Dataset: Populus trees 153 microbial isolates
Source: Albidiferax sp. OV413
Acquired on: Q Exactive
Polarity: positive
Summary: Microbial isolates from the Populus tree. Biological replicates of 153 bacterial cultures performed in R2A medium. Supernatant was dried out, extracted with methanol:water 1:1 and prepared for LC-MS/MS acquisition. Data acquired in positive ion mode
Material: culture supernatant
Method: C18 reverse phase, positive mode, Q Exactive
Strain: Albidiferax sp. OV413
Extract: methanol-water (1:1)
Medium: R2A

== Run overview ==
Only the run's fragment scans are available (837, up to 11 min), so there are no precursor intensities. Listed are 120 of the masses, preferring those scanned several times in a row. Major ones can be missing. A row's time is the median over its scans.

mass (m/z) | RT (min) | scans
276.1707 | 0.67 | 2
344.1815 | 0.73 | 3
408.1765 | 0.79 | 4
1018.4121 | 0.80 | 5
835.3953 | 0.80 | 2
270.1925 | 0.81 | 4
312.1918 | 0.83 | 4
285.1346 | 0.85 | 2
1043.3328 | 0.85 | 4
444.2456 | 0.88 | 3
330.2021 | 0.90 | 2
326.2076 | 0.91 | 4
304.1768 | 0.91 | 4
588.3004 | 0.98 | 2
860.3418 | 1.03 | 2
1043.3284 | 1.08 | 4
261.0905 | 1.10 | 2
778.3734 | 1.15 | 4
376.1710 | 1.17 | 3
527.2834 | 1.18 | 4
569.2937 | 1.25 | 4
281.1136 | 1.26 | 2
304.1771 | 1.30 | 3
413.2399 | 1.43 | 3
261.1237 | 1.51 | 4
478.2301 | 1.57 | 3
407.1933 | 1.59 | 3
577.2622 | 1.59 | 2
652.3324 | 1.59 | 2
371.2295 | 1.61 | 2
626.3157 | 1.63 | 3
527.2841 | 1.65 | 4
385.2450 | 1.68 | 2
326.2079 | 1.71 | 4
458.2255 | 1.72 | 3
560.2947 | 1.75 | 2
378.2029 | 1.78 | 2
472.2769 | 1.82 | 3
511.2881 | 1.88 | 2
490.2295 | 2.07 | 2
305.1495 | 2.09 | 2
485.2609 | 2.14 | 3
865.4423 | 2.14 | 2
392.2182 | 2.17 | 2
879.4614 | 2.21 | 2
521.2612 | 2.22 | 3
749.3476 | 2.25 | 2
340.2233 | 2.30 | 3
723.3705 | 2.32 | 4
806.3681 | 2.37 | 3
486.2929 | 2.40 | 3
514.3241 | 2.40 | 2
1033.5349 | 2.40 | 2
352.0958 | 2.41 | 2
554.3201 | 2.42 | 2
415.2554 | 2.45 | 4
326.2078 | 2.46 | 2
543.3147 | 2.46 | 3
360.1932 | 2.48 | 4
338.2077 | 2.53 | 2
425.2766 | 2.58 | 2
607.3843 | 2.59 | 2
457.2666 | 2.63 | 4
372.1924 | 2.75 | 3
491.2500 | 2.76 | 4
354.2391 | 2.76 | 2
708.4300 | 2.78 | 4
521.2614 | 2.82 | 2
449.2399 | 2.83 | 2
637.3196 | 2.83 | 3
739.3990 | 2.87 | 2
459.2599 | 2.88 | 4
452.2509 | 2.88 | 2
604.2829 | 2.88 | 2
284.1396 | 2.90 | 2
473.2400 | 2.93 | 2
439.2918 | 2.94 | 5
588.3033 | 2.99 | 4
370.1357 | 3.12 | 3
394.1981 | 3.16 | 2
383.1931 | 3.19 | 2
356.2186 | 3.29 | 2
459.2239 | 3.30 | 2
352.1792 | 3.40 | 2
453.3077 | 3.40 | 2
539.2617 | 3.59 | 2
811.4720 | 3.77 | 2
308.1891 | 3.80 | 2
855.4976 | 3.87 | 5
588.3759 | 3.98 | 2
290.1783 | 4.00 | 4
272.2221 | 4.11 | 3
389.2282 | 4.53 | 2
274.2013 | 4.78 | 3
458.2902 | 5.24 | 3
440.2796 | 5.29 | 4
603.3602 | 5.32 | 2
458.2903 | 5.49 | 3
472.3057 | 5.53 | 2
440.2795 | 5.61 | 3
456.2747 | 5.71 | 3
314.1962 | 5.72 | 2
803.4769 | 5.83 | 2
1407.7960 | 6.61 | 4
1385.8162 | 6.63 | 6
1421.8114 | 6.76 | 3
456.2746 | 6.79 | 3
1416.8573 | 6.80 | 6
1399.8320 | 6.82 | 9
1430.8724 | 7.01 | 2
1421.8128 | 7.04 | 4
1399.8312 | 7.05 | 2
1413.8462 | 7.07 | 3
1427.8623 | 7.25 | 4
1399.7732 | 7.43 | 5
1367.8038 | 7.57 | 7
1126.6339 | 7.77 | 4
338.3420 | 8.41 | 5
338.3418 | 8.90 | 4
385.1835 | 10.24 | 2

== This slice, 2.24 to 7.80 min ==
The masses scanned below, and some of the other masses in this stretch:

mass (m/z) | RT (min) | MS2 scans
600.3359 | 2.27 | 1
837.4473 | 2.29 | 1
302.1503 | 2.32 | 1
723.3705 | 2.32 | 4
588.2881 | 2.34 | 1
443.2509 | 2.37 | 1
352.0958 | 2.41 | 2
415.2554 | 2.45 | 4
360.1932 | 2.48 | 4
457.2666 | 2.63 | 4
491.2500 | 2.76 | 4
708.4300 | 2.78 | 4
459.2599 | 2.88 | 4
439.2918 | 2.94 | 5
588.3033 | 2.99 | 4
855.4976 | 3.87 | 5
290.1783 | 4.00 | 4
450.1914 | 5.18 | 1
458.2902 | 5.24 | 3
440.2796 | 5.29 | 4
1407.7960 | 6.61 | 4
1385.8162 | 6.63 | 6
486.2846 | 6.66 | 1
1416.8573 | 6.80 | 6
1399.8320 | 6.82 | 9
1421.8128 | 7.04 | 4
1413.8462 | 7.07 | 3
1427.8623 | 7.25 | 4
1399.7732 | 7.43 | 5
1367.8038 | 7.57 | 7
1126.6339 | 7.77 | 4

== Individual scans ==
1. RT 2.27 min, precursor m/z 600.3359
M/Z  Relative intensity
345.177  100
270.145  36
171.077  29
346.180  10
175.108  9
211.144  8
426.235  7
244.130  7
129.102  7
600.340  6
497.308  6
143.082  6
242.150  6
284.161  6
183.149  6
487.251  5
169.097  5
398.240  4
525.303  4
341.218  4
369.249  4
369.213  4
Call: C26H46N7O9+; most likely C26H45N7O9 as [M+H]+. No structure assigned. This scan alone may not settle the call. Estimated probability 0.86.

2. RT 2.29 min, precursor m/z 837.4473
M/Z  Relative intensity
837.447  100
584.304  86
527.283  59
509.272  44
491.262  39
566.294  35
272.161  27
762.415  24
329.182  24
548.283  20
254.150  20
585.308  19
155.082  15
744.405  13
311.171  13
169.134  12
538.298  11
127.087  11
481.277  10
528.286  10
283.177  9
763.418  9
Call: Mass differences fit C2H5NO2 to 762.415. Small ions: 169.134 C9H17N2O+, 155.082 C7H11N2O2+, 127.087 C6H11N2O+.

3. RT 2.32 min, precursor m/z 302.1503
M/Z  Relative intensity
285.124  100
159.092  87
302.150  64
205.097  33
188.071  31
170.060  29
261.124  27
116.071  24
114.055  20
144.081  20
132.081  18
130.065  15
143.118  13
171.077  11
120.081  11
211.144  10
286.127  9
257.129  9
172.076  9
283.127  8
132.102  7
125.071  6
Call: Mass differences fit NH3 to 285.124. Assigned product ions: 285.124 C16H17N2O3+, 261.124 C14H17N2O3+, 205.097 C11H13N2O2+, 188.071 C11H10NO2+, 170.060 C11H8NO+, 159.092 C10H11N2+. Tentatively trp-pro, NC(Cc1c[nH]c2ccccc12)C(=O)N1CCCC1C(=O)O or a related isomer (C16H19N3O3, [M+H]+). Estimated probability 0.69. Likely class: Carboxylic acids and derivatives.

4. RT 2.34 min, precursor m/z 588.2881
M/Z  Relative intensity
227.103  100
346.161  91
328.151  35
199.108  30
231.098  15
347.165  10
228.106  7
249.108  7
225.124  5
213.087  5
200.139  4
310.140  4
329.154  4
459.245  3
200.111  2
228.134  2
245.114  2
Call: Assigned product ions: 346.161 C14H24N3O7+, 328.151 C14H22N3O6+, 227.103 C10H15N2O4+. Tentatively CC(C)CC(N)C(=O)N1CCCC1C(=O)NC(CCC(=O)O)C(=O)NC(C(=O)NC(CCC(=O)O)C(=O)O)C(C)O or a related isomer (C25H41N5O11, [M+H]+). Estimated probability 0.51. Likely class: Polypeptides.

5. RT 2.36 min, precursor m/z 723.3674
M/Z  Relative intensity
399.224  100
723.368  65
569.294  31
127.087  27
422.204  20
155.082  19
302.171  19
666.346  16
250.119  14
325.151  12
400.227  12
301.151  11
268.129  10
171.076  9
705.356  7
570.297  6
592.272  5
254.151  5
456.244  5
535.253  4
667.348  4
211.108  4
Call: Small ions: 171.076 C7H11N2O3+, 155.082 C7H11N2O2+, 127.087 C6H11N2O+. Tentative formulas, best first: C32H51N8O11+, score 0.11.

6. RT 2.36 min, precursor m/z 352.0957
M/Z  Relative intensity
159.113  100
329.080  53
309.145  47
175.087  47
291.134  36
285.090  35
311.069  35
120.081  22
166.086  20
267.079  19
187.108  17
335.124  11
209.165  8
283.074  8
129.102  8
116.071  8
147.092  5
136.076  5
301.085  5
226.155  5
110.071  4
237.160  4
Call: Small ions: 147.092 C9H11N2+, 136.076 C8H10NO+, 129.102 C6H13N2O+, 120.081 C8H10N+, 116.071 C5H10NO2+.

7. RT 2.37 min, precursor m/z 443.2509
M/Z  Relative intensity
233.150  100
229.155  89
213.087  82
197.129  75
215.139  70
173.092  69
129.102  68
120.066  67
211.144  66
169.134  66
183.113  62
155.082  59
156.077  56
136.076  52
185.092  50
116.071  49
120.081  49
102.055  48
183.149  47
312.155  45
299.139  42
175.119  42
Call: C20H35N4O7+; most likely C20H34N4O7 as [M+H]+. No structure assigned. This scan alone may not settle the call. Estimated probability 0.88.

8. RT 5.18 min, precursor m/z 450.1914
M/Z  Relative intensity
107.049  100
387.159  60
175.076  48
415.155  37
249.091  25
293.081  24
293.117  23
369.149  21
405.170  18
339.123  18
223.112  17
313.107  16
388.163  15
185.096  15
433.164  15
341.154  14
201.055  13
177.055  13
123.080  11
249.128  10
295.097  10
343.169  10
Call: Mass differences fit NH3 to 433.164, H2O + NH3 to 415.155, CH3NO to 405.170. Assigned product ions: 415.155 C26H23O5+, 387.159 C25H23O4+, 293.081 C18H13O4+, 249.091 C17H13O2+, 175.076 C11H11O2+, 107.049 C7H7O+. Best ion formula, uncertain: C26H28NO6+. Estimated probability 0.82.

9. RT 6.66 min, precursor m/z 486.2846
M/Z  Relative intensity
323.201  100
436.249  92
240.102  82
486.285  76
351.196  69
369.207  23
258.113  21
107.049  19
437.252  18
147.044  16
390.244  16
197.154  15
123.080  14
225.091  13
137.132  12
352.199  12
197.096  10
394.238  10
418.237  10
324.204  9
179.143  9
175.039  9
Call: Assigned product ions: 436.249 C27H34NO4+, 369.207 C23H29O4+, 351.196 C23H27O3+, 323.201 C22H27O2+, 258.113 C15H16NO3+, 240.102 C15H14NO2+. Best ion formula, uncertain: C28H40NO6+. Estimated probability 0.81.

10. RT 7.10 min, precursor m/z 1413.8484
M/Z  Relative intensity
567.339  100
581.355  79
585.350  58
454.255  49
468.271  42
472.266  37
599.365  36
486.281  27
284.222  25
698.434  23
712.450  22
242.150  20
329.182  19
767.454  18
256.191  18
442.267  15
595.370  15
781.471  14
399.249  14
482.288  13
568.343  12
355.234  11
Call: Best ion formula, uncertain: C66H117N12O21+. Another ion of the same compound would help confirm this. Much of the strong signal is not assigned to this ion.

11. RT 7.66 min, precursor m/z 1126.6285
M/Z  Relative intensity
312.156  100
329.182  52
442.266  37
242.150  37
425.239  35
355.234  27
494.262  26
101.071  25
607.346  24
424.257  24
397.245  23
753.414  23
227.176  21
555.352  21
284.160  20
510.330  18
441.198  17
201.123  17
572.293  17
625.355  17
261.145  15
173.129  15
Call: Small ions: 173.129 C8H17N2O2+, 101.071 C4H9N2O+.

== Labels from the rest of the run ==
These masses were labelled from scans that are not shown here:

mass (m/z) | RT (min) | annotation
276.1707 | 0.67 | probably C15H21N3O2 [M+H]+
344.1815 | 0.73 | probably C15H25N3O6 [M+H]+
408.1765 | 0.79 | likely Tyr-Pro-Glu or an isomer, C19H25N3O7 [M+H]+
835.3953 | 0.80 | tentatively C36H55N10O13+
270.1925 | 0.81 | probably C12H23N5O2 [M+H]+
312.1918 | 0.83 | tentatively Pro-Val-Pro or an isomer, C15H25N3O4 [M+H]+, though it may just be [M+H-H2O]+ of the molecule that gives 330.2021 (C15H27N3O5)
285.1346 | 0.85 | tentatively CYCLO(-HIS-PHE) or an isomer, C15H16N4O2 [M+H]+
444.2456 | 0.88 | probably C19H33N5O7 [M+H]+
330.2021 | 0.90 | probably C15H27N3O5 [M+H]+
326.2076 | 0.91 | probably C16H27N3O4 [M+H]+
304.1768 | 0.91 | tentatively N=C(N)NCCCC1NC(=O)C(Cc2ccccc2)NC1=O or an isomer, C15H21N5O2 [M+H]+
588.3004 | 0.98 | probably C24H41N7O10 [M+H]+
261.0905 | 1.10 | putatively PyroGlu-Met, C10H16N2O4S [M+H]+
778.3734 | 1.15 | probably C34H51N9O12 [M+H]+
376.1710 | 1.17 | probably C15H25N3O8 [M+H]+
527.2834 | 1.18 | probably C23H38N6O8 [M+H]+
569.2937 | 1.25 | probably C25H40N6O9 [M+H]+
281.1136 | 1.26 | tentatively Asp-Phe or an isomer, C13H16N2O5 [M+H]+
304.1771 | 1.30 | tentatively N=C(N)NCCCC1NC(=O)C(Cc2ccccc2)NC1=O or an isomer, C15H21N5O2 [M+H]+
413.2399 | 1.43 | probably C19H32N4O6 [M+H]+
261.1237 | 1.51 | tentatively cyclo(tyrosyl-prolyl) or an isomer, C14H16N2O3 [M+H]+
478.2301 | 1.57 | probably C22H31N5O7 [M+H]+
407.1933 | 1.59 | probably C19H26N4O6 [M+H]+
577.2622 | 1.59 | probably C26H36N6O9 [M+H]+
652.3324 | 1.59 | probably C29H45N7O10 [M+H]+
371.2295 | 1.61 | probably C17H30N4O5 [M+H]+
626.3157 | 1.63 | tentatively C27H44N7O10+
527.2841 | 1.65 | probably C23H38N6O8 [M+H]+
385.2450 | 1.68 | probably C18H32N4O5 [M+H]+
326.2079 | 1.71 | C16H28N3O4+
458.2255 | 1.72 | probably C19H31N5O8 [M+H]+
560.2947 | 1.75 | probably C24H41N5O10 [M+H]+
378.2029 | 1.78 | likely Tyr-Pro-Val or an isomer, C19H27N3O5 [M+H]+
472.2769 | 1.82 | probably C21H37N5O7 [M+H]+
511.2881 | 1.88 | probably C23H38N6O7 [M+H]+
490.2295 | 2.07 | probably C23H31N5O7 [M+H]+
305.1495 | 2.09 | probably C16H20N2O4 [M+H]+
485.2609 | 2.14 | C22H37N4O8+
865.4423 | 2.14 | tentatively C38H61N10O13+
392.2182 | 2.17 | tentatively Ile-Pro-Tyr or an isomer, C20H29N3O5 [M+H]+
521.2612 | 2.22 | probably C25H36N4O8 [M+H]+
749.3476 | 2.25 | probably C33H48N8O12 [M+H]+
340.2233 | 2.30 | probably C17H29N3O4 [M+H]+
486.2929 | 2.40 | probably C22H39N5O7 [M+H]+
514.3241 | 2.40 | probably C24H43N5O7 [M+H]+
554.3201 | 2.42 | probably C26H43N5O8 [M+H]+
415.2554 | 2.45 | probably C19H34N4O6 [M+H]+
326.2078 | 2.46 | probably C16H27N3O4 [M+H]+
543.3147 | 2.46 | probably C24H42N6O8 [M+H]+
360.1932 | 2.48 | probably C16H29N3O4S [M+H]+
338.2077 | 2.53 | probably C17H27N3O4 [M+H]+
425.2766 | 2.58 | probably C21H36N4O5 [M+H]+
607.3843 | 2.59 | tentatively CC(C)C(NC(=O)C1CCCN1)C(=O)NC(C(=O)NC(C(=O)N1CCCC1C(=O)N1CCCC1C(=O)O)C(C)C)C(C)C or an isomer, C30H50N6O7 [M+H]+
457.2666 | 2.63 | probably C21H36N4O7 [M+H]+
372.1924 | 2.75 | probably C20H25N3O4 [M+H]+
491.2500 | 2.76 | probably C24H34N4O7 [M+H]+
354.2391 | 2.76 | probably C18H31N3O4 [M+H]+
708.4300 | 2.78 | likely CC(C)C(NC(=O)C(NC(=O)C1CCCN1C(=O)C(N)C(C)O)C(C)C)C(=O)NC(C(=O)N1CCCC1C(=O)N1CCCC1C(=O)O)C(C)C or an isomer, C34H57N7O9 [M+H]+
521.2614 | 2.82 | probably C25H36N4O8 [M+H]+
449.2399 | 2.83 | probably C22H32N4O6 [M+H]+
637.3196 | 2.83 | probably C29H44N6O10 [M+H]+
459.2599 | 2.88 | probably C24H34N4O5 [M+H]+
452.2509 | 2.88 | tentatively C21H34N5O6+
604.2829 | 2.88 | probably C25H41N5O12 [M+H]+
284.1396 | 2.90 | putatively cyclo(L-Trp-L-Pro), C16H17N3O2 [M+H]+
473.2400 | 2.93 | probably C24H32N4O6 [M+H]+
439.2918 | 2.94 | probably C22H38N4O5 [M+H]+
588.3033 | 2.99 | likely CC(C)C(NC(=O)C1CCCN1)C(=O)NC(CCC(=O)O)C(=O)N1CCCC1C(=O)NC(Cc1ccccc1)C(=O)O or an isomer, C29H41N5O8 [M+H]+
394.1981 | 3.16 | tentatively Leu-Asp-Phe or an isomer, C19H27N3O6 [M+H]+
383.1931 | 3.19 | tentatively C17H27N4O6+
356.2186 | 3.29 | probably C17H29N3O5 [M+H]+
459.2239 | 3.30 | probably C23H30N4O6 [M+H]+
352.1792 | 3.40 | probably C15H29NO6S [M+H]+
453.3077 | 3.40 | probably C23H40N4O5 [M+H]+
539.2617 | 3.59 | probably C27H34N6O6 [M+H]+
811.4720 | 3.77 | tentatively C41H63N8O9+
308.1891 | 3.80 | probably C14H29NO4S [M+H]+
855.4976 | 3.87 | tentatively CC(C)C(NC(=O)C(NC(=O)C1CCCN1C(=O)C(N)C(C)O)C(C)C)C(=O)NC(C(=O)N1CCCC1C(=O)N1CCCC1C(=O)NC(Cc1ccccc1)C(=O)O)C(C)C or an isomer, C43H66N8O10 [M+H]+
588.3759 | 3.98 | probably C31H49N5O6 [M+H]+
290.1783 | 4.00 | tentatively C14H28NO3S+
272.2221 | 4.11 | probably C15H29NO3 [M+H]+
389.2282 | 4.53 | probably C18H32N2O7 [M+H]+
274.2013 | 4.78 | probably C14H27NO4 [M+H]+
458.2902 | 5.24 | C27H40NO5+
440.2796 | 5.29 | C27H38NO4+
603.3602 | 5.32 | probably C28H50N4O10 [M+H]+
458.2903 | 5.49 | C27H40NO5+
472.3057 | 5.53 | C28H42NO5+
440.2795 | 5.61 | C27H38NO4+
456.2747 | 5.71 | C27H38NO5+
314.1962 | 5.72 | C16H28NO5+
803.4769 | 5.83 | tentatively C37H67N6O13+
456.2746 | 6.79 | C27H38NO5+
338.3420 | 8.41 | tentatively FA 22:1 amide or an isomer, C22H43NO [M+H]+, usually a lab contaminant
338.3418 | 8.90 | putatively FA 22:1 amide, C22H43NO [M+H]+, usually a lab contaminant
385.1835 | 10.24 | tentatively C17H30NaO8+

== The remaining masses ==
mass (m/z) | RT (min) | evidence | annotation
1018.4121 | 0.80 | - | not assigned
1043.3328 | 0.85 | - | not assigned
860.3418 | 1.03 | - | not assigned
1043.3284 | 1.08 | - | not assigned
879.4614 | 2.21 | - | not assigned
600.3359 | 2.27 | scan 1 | probably C26H45N7O9 [M+H]+
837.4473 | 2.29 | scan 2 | not assigned
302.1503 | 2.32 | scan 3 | tentatively trp-pro or an isomer, C16H19N3O3 [M+H]+
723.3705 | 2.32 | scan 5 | not assigned
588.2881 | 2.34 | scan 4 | tentatively CC(C)CC(N)C(=O)N1CCCC1C(=O)NC(CCC(=O)O)C(=O)NC(C(=O)NC(CCC(=O)O)C(=O)O)C(C)O or an isomer, C25H41N5O11 [M+H]+
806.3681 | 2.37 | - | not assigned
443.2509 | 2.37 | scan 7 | probably C20H34N4O7 [M+H]+
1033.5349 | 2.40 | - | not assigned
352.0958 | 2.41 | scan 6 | not assigned
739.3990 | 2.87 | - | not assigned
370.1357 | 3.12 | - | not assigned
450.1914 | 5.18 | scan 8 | tentatively C26H28NO6+
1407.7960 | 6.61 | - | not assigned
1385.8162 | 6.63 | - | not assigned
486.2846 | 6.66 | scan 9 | tentatively C28H40NO6+
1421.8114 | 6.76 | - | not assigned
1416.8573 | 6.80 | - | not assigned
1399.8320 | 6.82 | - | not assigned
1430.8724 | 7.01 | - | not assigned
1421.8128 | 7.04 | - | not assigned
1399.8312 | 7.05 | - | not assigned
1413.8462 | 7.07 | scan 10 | tentatively C66H117N12O21+ (the spectrum may be mixed)
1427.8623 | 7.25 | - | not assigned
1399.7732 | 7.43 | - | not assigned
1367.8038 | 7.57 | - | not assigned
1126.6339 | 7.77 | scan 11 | not assigned